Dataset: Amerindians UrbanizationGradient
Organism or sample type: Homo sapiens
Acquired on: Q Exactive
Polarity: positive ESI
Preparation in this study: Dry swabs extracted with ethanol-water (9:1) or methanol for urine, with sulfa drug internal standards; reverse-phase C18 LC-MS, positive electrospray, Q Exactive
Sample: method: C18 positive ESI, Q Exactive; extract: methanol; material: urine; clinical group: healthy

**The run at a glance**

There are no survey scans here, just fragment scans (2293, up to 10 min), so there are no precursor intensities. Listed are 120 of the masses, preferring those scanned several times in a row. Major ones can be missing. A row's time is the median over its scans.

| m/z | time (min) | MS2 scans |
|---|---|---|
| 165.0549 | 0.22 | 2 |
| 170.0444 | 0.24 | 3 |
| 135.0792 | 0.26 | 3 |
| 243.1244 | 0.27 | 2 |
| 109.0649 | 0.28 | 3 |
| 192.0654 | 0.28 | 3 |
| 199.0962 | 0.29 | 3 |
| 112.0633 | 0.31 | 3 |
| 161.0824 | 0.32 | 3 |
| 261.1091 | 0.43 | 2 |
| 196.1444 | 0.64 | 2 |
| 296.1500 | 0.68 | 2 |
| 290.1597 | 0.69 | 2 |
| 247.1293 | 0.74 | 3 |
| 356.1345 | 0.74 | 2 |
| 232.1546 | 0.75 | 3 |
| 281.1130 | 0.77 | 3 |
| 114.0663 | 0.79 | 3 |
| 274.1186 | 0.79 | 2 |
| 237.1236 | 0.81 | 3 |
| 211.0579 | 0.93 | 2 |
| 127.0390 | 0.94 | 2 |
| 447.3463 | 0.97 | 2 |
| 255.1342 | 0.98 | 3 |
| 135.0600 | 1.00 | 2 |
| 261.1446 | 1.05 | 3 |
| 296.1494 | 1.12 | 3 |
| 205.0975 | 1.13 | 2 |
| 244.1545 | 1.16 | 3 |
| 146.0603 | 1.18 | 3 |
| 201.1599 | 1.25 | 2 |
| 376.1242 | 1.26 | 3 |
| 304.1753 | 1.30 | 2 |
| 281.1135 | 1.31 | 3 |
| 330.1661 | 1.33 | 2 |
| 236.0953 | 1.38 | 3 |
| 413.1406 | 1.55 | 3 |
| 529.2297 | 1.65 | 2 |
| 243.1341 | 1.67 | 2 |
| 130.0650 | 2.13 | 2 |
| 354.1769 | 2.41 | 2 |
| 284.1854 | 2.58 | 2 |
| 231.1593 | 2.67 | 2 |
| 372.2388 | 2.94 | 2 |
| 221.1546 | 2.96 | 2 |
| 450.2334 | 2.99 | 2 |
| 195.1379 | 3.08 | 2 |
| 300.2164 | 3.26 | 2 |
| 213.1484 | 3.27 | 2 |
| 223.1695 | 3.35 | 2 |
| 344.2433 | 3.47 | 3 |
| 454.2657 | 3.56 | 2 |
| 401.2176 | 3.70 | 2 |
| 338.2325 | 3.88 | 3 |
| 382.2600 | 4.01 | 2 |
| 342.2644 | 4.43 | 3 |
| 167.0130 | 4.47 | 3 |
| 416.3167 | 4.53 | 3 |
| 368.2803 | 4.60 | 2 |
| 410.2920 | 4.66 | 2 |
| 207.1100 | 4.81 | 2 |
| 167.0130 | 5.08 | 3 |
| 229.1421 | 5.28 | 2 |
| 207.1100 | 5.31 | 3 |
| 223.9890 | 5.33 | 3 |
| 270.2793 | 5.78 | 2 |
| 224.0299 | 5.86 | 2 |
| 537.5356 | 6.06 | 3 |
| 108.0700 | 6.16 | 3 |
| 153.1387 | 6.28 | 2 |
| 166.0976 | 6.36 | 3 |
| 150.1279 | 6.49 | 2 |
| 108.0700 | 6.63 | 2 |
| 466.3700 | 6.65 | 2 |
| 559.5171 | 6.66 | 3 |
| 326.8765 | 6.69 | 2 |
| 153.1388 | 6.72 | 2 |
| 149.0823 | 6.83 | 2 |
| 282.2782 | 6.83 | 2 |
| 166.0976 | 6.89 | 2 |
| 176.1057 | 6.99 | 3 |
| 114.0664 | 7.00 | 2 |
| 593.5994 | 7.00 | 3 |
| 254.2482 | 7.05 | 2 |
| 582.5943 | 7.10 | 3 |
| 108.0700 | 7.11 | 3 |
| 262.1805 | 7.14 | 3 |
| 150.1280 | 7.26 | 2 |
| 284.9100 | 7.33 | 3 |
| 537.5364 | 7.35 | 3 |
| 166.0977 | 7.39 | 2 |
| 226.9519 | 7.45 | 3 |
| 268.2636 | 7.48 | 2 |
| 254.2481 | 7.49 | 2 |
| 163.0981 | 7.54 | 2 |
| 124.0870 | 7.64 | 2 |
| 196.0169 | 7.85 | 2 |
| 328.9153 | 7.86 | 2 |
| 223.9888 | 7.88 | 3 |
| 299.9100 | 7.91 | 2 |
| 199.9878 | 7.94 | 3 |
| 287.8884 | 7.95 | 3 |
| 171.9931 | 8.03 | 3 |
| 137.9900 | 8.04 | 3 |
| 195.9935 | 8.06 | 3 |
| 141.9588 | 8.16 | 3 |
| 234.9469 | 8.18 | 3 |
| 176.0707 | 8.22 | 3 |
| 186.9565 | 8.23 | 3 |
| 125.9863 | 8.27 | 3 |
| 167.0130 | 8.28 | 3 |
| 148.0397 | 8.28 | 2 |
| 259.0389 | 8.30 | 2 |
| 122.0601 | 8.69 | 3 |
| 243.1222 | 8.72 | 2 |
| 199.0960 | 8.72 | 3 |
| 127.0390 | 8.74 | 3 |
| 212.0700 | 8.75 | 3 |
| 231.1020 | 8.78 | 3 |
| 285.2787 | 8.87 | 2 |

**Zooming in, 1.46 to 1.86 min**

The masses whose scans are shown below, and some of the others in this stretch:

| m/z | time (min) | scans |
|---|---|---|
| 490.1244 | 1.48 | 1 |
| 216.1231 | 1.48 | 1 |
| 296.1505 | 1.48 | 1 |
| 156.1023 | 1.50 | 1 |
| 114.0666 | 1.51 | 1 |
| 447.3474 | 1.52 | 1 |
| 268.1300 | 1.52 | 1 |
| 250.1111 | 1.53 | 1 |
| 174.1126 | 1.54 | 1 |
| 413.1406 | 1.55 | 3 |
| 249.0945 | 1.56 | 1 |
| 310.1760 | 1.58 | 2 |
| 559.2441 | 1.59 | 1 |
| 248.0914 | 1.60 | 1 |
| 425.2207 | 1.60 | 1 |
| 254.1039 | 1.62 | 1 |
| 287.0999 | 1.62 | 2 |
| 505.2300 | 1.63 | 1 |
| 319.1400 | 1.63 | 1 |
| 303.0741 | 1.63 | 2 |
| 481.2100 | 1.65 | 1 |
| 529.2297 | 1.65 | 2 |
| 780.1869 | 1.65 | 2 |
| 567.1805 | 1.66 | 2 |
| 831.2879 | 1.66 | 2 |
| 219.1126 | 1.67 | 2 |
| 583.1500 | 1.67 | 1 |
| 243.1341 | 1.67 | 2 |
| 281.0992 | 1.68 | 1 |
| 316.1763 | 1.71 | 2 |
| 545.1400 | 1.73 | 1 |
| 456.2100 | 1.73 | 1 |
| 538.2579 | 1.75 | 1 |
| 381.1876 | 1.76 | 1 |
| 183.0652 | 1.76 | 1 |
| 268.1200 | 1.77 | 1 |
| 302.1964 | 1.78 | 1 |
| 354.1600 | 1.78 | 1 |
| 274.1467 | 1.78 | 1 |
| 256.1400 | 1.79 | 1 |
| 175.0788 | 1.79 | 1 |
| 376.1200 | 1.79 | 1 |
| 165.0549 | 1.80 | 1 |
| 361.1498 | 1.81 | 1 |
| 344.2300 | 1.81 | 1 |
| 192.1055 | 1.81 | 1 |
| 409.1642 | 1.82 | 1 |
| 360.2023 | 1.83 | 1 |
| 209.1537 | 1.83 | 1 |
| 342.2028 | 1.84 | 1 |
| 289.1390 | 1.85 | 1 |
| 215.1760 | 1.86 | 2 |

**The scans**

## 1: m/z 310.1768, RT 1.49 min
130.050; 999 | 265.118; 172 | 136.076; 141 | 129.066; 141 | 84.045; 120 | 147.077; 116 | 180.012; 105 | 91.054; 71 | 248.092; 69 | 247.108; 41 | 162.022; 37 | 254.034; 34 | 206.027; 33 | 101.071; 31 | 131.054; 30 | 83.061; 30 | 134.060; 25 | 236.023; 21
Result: Tentative composition C15H24N3O4+. (p = 0.89). Likely class: Carboxylic acids and derivatives.
Peak formulas, by exact mass: 84.045 = C4H6NO+ | 91.054 = C7H7+ | 129.066 = C5H9N2O2+ | 130.050 = C5H8NO3+ | 136.076 = C8H10NO+ | 147.077 = C5H11N2O3+ | 247.108 = C13H15N2O3+ | 265.118 = C13H17N2O4+ loss of C2H7N

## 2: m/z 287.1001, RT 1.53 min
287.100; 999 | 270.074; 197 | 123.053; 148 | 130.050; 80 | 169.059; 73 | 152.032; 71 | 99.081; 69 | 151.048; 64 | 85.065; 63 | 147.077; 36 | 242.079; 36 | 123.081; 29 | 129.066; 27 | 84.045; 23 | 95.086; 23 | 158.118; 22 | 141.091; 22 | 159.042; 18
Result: Likely Phenylacetylglutamine, NC(=O)CCC(NC(=O)Cc1ccccc1)C(=O)O (C13H16N2O4, [M+Na]+). (p = 0.90). Likely class: Carboxylic acids and derivatives.
Peak formulas, by exact mass: 84.045 = C4H6NO+ | 85.065 = C5H9O+ | 95.086 = C7H11+ | 99.081 = C6H11O+ | 123.053 = C4H8N2NaO+ | 123.081 = C8H11O+ | 129.066 = C5H9N2O2+ | 130.050 = C5H8NO3+ | 141.091 = C8H13O2+ | 147.077 = C5H11N2O3+ | 151.048 = C5H8N2NaO2+ | 152.032 = C5H7NNaO3+ | 159.042 = C8H8NaO2+ | 169.059 = C5H10N2NaO3+ | 242.079 = C12H13NNaO3+ loss of CH3NO | 270.074 = C13H13NNaO4+ loss of NH3 | 287.100 = precursor
Structure candidates for C13H16N2O4 [M+Na]+, most likely first: Phenylacetylglutamine, NC(=O)CCC(NC(=O)Cc1ccccc1)C(=O)O 0.90 | not listed 0.10

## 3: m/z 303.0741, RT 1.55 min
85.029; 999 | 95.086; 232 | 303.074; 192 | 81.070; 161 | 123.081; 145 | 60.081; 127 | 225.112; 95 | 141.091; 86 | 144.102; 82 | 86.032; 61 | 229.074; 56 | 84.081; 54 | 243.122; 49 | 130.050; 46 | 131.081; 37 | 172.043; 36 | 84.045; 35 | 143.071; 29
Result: Elutes with scan 2, and together they fit one molecule, C13H16N2O4, as [M+Na]+ there and [M+K]+ here. Likely Phenylacetylglutamine, NC(=O)CCC(NC(=O)Cc1ccccc1)C(=O)O (C13H16N2O4, [M+K]+). (p = 0.85). Likely class: Carboxylic acids and derivatives. Another ion of the same compound would help confirm this.
Peak formulas, by exact mass: 60.081 = C3H10N+ | 81.070 = C6H9+ | 84.081 = C5H10N+ | 85.029 = C4H5O2+ | 95.086 = C7H11+ | 123.081 = C8H11O+ | 130.050 = C5H8NO3+ | 141.091 = C8H13O2+ | 144.102 = C7H14NO2+ | 229.074 = C11H14KN2O+ loss of C2H2O3 | 303.074 = precursor

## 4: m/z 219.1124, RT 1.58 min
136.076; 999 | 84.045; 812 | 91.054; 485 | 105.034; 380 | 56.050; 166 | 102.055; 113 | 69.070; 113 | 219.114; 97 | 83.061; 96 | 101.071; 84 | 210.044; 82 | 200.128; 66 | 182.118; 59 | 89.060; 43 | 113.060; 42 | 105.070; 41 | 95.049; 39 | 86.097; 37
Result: Likely formula C12H14N2O2 ([M+H]+, ion C12H15N2O2+). (p = 0.84).
Peak formulas, by exact mass: 56.050 = C3H6N+ | 69.070 = C5H9+ | 83.061 = C4H7N2+ | 84.045 = C4H6NO+ | 91.054 = C7H7+ | 101.071 = C4H9N2O+ | 102.055 = C4H8NO2+ | 105.034 = C7H5O+ | 105.070 = C8H9+ | 113.060 = C6H9O2+ | 136.076 = C8H10NO+ loss of C4H5NO | 219.114 = precursor

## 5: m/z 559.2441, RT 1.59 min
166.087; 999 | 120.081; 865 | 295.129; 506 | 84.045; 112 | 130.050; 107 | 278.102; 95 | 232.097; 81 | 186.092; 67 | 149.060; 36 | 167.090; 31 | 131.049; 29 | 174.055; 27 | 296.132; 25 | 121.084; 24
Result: By mass alone: 130.050 C5H8NO3+, 120.081 C8H10N+, 84.045 C4H6NO+. Possible markers: 120.081 (phenylalanine immonium). Tentative formulas, best first: C32H35N2O7+ 0.23.

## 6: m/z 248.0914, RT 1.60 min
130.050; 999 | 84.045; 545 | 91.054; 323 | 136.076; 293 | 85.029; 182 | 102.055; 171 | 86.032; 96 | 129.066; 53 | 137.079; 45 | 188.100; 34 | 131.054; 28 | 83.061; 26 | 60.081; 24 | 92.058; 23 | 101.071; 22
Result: [M+H-H2O]+ of C13H15NO5; a weak lead is N-Phenylacetylglutamic acid, O=C(O)CCC(NC(=O)Cc1ccccc1)C(=O)O or something close to it. (p = 0.63). Likely class: Carboxylic acids and derivatives.
Peak formulas, by exact mass: 84.045 = C4H6NO+ | 85.029 = C4H5O2+ | 91.054 = C7H7+ | 102.055 = C4H8NO2+ | 130.050 = C5H8NO3+ | 136.076 = C8H10NO+
Structure candidates for C13H15NO5 [M+H-H2O]+, most likely first: N-Phenylacetylglutamic acid, O=C(O)CCC(NC(=O)Cc1ccccc1)C(=O)O 0.45 | not listed 0.55

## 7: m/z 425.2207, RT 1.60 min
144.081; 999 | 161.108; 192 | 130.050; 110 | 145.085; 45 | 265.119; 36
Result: By mass alone: 161.108 C10H13N2+, 144.081 C10H10N+, 130.050 C5H8NO3+.

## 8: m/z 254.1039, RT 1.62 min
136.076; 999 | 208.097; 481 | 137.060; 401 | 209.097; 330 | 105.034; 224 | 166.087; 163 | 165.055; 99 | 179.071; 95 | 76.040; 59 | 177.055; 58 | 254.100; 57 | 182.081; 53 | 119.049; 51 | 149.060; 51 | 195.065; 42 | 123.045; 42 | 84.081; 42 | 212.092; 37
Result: [M+H]+ of C12H15NO5; a weak lead is N-Lactoyl-tyrosine (N-Lac-Tyr), CC(O)C(=O)NC(Cc1ccc(O)cc1)C(=O)O or something close to it. (p = 0.50). Likely class: Carboxylic acids and derivatives.
Peak formulas, by exact mass: 76.040 = C2H6NO2+ | 84.081 = C5H10N+ | 105.034 = C7H5O+ | 119.049 = C8H7O+ | 123.045 = C7H7O2+ | 136.076 = C8H10NO+ | 137.060 = C8H9O2+ | 149.060 = C9H9O2+ | 165.055 = C9H9O3+ loss of C3H7NO2 | 166.087 = C9H12NO2+ loss of C3H4O3 | 177.055 = C10H9O3+ loss of C2H7NO2 | 179.071 = C10H11O3+ loss of C2H5NO2 | 182.081 = C9H12NO3+ loss of C3H4O2 | 195.065 = C10H11O4+ loss of C2H5NO | 208.097 = C11H14NO3+ loss of CH2O2 | 254.100 = precursor
Structure candidates for C12H15NO5 [M+H]+, most likely first: N-Lactoyl-tyrosine (N-Lac-Tyr), CC(O)C(=O)NC(Cc1ccc(O)cc1)C(=O)O 0.11 | not listed 0.89

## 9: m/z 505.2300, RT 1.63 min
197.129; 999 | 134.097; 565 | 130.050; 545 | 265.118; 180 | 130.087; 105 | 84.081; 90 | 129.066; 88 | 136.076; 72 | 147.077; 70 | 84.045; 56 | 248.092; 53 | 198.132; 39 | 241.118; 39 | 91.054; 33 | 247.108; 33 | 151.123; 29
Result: Tentative composition C24H33N4O8+. A better scan would help confirm this. (p = 0.72).
Peak formulas, by exact mass: 84.045 = C4H6NO+ | 84.081 = C5H10N+ | 129.066 = C5H9N2O2+ | 130.050 = C5H8NO3+ | 130.087 = C6H12NO2+ | 134.097 = C9H12N+ | 136.076 = C8H10NO+ | 147.077 = C5H11N2O3+ | 197.129 = C10H17N2O2+ | 248.092 = C13H14NO4+ | 265.118 = C13H17N2O4+

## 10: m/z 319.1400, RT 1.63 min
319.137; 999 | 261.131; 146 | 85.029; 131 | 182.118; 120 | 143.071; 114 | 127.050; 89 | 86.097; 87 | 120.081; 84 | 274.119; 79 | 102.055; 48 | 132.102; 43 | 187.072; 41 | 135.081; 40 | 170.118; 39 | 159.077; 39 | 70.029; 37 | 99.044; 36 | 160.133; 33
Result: Losses from the precursor: CH3NO to 274.119. By mass alone: 170.118 C9H16NO2+, 159.077 C6H11N2O3+, 143.071 C7H11O3+, 135.081 C9H11O+, 132.102 C6H14NO2+, 127.050 C5H7N2O2+, 120.081 C8H10N+, 102.055 C4H8NO2+, 99.044 C5H7O2+, 86.097 C5H12N+, 85.029 C4H5O2+, 70.029 C3H4NO+. Possible markers: 120.081 (phenylalanine immonium), 86.097 (leucine or isoleucine immonium).

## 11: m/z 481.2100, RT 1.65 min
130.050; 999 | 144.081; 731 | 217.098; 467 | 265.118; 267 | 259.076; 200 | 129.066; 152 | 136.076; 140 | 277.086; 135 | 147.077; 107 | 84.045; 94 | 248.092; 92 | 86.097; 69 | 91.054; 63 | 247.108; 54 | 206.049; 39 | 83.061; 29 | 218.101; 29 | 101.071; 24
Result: By mass alone: 147.077 C5H11N2O3+, 144.081 C10H10N+, 136.076 C8H10NO+, 130.050 C5H8NO3+, 129.066 C5H9N2O2+, 91.054 C7H7+, 86.097 C5H12N+, 84.045 C4H6NO+.

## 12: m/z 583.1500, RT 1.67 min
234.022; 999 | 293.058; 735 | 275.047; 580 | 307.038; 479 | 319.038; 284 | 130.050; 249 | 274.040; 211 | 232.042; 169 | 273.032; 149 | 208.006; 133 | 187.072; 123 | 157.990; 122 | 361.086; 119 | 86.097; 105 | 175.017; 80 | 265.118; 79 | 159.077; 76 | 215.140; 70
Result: By mass alone: 159.077 C6H11N2O3+, 130.050 C5H8NO3+, 86.097 C5H12N+.

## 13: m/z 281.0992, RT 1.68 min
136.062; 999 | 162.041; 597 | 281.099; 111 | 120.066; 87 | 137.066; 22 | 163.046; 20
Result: Tentatively 3-hydroxy-2-(7H-purin-6-ylcarbamoylamino)butanoic acid, CC(O)C(NC(=O)Nc1ncnc2nc[nH]c12)C(=O)O (C10H12N6O4, [M+H]+). (p = 0.66).
Peak formulas, by exact mass: 120.066 = C4H10NO3+ | 136.062 = C5H6N5+ | 162.041 = C6H4N5O+ | 281.099 = precursor
Structure candidates for C10H12N6O4 [M+H]+, most likely first: 3-hydroxy-2-(7H-purin-6-ylcarbamoylamino)butanoic acid, CC(O)C(NC(=O)Nc1ncnc2nc[nH]c12)C(=O)O 0.66 | not listed 0.34

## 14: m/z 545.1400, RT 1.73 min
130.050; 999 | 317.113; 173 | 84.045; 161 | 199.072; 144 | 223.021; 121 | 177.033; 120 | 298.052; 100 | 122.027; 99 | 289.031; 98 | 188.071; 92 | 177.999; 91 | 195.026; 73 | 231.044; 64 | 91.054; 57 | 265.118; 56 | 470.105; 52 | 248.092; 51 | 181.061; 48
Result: Likely formula C21H28N4O9S2 ([M+H]+, ion C21H29N4O9S2+). (p = 0.99). Likely class: Carboxylic acids and derivatives.
Peak formulas, by exact mass: 84.045 = C4H6NO+ | 91.054 = C7H7+ | 122.027 = C3H8NO2S+ | 130.050 = C5H8NO3+ | 181.061 = C8H9N2O3+ | 188.071 = C11H10NO2+ | 199.072 = C8H11N2O4+ | 248.092 = C13H14NO4+ | 265.118 = C13H17N2O4+ | 470.105 = C19H24N3O7S2+ loss of C2H5NO2
Structure candidates for C21H28N4O9S2 [M+H]+, most likely first: NC(CSSCC(NC(=O)CCC(NC(=O)Cc1ccccc1)C(=O)O)C(=O)NCC(=O)O)C(=O)O (in silico) 0.20 | not listed 0.80

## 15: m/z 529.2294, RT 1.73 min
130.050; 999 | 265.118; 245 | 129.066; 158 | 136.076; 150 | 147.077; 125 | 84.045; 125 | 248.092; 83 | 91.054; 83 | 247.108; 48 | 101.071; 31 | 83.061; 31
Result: This mass peaks at the same time as that of scan 2, and the two masses fit one molecule, C13H16N2O4, as [M+Na]+ there and [2M+H]+ here. So this ion is probably C26H33N4O8+.
Peak formulas, by exact mass: 84.045 = C4H6NO+ | 91.054 = C7H7+ | 129.066 = C5H9N2O2+ | 130.050 = C5H8NO3+ | 136.076 = C8H10NO+ | 147.077 = C5H11N2O3+ | 247.108 = C13H15N2O3+ | 248.092 = C13H14NO4+ | 265.118 = C13H17N2O4+

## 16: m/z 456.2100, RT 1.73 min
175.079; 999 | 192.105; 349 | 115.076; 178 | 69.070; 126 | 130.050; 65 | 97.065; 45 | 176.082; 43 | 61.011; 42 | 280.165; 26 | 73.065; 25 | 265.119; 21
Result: By mass alone: 130.050 C5H8NO3+, 69.070 C5H9+.

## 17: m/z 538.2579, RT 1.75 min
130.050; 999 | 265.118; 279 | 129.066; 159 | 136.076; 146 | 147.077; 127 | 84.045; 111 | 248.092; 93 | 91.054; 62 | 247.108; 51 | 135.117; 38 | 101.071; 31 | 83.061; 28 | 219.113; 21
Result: By mass alone: 147.077 C5H11N2O3+, 130.050 C5H8NO3+, 129.066 C5H9N2O2+, 91.054 C7H7+, 84.045 C4H6NO+. Tentative formulas, best first: C26H40N3O7S+ 0.11.

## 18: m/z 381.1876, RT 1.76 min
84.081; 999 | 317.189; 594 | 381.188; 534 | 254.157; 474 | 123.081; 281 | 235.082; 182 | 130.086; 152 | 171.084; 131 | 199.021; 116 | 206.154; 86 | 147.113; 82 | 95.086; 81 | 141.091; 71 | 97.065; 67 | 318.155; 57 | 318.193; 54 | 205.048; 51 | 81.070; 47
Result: By mass alone: 147.113 C6H15N2O2+, 95.086 C7H11+, 84.081 C5H10N+. Possible markers: 84.081 (lysine or pipecolate immonium). Tentative formulas, best first: C16H33N2O4S2+ 0.41.

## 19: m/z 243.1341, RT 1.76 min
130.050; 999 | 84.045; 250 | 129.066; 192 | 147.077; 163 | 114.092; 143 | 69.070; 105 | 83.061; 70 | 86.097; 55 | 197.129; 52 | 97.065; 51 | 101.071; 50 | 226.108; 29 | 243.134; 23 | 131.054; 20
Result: Likely formula C11H18N2O4 ([M+H]+, ion C11H19N2O4+). (p = 0.74). Likely class: Carboxylic acids and derivatives.
Peak formulas, by exact mass: 69.070 = C5H9+ | 83.061 = C4H7N2+ | 84.045 = C4H6NO+ | 86.097 = C5H12N+ | 97.065 = C6H9O+ | 101.071 = C4H9N2O+ | 114.092 = C6H12NO+ | 129.066 = C5H9N2O2+ | 130.050 = C5H8NO3+ | 147.077 = C5H11N2O3+ loss of C6H8O | 197.129 = C10H17N2O2+ loss of CH2O2 | 243.134 = precursor

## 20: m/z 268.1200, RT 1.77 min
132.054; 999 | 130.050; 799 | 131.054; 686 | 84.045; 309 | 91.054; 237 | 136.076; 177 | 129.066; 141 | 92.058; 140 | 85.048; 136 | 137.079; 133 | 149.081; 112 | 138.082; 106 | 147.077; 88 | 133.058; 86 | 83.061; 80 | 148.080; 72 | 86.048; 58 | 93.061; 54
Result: By mass alone: 130.050 C5H8NO3+, 91.054 C7H7+, 84.045 C4H6NO+, 83.061 C4H7N2+. Possible markers: 91.054 (benzyl or tropylium), 84.045 (glutamate or glutamine fragment).

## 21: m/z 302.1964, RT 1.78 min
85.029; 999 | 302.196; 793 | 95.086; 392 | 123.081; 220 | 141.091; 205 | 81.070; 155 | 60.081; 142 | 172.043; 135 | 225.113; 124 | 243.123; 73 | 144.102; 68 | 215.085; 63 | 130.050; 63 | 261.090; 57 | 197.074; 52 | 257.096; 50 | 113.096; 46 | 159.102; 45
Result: Fragments are those of a acylcarnitine. Mass fits CAR 8:1;O, C15H27NO5, as [M+H]+.
Peak formulas, by exact mass: 60.081 = C3H10N+ | 81.070 = C6H9+ | 85.029 = C4H5O2+ | 95.086 = C7H11+ | 113.096 = C7H13O+ | 123.081 = C8H11O+ | 130.050 = C5H8NO3+ | 141.091 = C8H13O2+ | 144.102 = C7H14NO2+ | 159.102 = C8H15O3+ | 225.113 = C12H17O4+ | 243.123 = C12H19O5+ loss of C3H9N | 302.196 = precursor

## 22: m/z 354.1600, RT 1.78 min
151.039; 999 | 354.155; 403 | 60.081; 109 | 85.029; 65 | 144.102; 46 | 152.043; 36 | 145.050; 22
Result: By mass alone: 85.029 C4H5O2+, 60.081 C3H10N+.

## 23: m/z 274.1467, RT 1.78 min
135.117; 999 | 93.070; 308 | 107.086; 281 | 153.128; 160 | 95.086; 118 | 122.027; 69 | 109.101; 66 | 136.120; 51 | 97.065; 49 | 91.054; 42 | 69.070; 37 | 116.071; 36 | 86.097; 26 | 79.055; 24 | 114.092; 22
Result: The ion is C13H24NO3S+. (p = 0.99).
Peak formulas, by exact mass: 91.054 = C7H7+ | 93.070 = C7H9+ | 95.086 = C7H11+ | 97.065 = C6H9O+ | 107.086 = C8H11+ | 109.101 = C8H13+ | 122.027 = C3H8NO2S+ | 135.117 = C10H15+ | 153.128 = C10H17O+

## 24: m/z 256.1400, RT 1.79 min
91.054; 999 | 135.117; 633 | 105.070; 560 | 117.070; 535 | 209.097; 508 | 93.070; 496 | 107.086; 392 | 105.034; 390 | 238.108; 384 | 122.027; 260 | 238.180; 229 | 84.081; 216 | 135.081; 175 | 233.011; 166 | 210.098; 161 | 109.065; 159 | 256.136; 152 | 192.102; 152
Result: No annotation.

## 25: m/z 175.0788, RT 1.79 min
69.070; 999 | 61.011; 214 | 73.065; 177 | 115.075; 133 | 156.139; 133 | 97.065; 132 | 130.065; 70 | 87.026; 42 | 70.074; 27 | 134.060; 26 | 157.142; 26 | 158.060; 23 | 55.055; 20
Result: The ion is C8H15O2S+. (p = 0.94).
Peak formulas, by exact mass: 61.011 = C2H5S+ | 69.070 = C5H9+ | 73.065 = C4H9O+ | 87.026 = C4H7S+ loss of C4H8O2 | 97.065 = C6H9O+ loss of C2H6OS | 115.075 = C6H11O2+ loss of C2H4S

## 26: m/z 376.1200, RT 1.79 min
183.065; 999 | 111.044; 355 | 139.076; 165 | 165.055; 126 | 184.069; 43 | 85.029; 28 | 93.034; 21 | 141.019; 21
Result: Tentative formulas, best first: C22H18NO5+ 0.13.

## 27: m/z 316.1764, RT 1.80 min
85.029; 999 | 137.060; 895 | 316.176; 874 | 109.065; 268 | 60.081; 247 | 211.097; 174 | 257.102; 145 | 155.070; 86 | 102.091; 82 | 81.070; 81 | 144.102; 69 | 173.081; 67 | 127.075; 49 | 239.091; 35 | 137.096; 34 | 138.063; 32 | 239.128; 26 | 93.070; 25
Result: CAR 8:2;O2, C15H25NO6, [M+H]+; acylcarnitine by its class-specific fragments. The places of the oxygens and of any double bond are not determined.
Peak formulas, by exact mass: 60.081 = C3H10N+ | 81.070 = C6H9+ | 85.029 = C4H5O2+ | 102.091 = C5H12NO+ | 109.065 = C7H9O+ | 127.075 = C7H11O2+ | 137.060 = C8H9O2+ | 144.102 = C7H14NO2+ | 155.070 = C8H11O3+ | 173.081 = C8H13O4+ | 211.097 = C11H15O4+ | 257.102 = C12H17O6+ loss of C3H9N | 316.176 = precursor

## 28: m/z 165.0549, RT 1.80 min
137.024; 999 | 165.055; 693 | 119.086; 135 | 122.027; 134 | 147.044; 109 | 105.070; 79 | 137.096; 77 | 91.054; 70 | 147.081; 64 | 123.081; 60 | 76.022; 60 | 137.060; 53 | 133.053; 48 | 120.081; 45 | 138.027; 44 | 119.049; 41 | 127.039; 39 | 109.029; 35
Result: The ion is C9H9O3+. Possibly formed in the source. (p = 1.00).
Peak formulas, by exact mass: 91.054 = C7H7+ loss of C2H2O3 | 119.049 = C8H7O+ loss of CH2O2 | 137.024 = C7H5O3+ loss of C2H4 | 137.060 = C8H9O2+ loss of CO | 147.044 = C9H7O2+ loss of H2O | 165.055 = precursor

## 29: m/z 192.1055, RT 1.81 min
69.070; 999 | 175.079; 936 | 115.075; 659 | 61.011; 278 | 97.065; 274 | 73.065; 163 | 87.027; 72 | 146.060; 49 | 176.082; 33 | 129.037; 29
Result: The ion is C8H18NO2S+. (p = 1.00).
Peak formulas, by exact mass: 61.011 = C2H5S+ | 69.070 = C5H9+ | 73.065 = C4H9O+ | 87.027 = C4H7S+ | 97.065 = C6H9O+ | 115.075 = C6H11O2+ loss of C2H7NS | 175.079 = C8H15O2S+ loss of NH3

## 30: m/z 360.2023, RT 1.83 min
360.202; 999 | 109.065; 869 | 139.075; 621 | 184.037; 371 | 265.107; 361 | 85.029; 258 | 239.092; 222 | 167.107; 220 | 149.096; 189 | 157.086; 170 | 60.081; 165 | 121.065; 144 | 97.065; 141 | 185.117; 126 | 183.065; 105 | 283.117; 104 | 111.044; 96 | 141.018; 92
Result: Likely formula C17H29NO7 ([M+H]+, ion C17H30NO7+). (p = 0.88). Likely class: Fatty Acyls.
Peak formulas, by exact mass: 60.081 = C3H10N+ | 85.029 = C4H5O2+ | 97.065 = C6H9O+ | 109.065 = C7H9O+ | 111.044 = C6H7O2+ | 121.065 = C8H9O+ | 139.075 = C8H11O2+ | 141.018 = C6H5O4+ | 149.096 = C10H13O+ | 157.086 = C8H13O3+ | 167.107 = C10H15O2+ | 183.065 = C9H11O4+ | 184.037 = C8H8O5+• | 185.117 = C10H17O3+ | 265.107 = C14H17O5+ | 283.117 = C14H19O6+ | 360.202 = precursor

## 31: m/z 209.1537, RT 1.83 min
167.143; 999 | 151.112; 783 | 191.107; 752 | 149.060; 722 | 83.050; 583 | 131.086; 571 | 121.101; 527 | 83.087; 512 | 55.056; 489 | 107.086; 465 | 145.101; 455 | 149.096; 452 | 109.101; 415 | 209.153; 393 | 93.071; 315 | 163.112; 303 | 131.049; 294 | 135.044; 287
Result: Losses from the precursor: C2H2O to 167.143, C2H6O to 163.112. By mass alone: 121.101 C9H13+, 109.101 C8H13+, 107.086 C8H11+.

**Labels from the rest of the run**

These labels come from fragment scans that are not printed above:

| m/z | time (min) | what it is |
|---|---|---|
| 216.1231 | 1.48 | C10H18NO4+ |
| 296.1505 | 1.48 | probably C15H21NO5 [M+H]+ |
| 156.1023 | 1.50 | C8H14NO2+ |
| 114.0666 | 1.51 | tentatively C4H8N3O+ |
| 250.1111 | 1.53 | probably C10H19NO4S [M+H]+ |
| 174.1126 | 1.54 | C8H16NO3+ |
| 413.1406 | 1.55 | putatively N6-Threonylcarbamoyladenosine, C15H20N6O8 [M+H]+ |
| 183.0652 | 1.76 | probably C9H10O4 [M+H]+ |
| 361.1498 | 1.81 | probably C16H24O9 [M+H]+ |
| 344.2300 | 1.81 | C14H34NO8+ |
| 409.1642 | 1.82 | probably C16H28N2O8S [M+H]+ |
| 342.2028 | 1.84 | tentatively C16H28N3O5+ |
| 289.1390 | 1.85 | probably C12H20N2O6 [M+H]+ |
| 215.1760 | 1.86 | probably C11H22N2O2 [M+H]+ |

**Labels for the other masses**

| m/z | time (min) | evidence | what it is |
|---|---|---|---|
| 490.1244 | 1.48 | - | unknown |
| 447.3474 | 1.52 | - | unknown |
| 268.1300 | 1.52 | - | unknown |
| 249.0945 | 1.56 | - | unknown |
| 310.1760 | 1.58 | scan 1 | tentatively C15H24N3O4+ |
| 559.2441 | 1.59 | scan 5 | unknown |
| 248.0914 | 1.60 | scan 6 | tentatively N-Phenylacetylglutamic acid or an isomer, C13H15NO5 [M+H-H2O]+ |
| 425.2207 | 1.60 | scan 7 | unknown |
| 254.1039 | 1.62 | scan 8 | tentatively N-Lactoyl-tyrosine (N-Lac-Tyr) or an isomer, C12H15NO5 [M+H]+ |
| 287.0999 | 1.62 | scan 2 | likely Phenylacetylglutamine, C13H16N2O4 [M+Na]+ |
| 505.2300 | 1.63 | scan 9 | tentatively C24H33N4O8+ |
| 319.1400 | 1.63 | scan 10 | unknown |
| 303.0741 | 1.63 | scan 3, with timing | probably [M+K]+ of the molecule that gives 287.0999 (likely Phenylacetylglutamine) |
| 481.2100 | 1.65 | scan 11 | unknown |
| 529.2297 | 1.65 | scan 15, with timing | probably [2M+H]+ of the molecule that gives 287.0999 (likely Phenylacetylglutamine) |
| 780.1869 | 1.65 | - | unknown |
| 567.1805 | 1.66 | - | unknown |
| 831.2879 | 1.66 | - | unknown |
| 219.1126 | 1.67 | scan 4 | probably C12H14N2O2 [M+H]+ |
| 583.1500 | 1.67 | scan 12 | unknown |
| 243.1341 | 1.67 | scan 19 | probably C11H18N2O4 [M+H]+ |
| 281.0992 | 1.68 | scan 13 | tentatively 3-hydroxy-2-(7H-purin-6-ylcarbamoylamino)butanoic acid, C10H12N6O4 [M+H]+ |
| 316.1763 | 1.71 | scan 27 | CAR 8:2;O2, C15H25NO6 [M+H]+ |
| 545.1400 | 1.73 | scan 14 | probably C21H28N4O9S2 [M+H]+ |
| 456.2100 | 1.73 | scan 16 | unknown |
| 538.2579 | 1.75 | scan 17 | unknown |
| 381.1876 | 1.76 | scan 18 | unknown |
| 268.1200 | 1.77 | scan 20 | unknown |
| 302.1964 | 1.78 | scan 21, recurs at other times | CAR 8:1;O, C15H27NO5 [M+H]+ (perhaps background, or a peak's tail) |
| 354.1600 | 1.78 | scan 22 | unknown |
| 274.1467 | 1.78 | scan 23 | C13H24NO3S+ |
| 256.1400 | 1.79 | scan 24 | unknown |
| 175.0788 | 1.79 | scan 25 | C8H15O2S+ |
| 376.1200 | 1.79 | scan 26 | unknown |
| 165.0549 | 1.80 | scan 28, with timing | probably [M+H-H2O]+ of the molecule that gives 183.0652 (C9H10O4) |
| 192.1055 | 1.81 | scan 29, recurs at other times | C8H18NO2S+ (perhaps background, or a peak's tail) |
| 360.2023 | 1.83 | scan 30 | probably C17H29NO7 [M+H]+ |
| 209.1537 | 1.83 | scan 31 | unknown |

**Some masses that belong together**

- At 1.62 min, 3 masses probably come from one molecule, likely Phenylacetylglutamine (C13H16N2O4): 287.0999 [M+Na]+, 303.0741 [M+K]+ and 529.2297 [2M+H]+.
- At 1.76 min, 2 masses probably come from one molecule, C9H10O4: 183.0652 [M+H]+ and 165.0549 [M+H-H2O]+.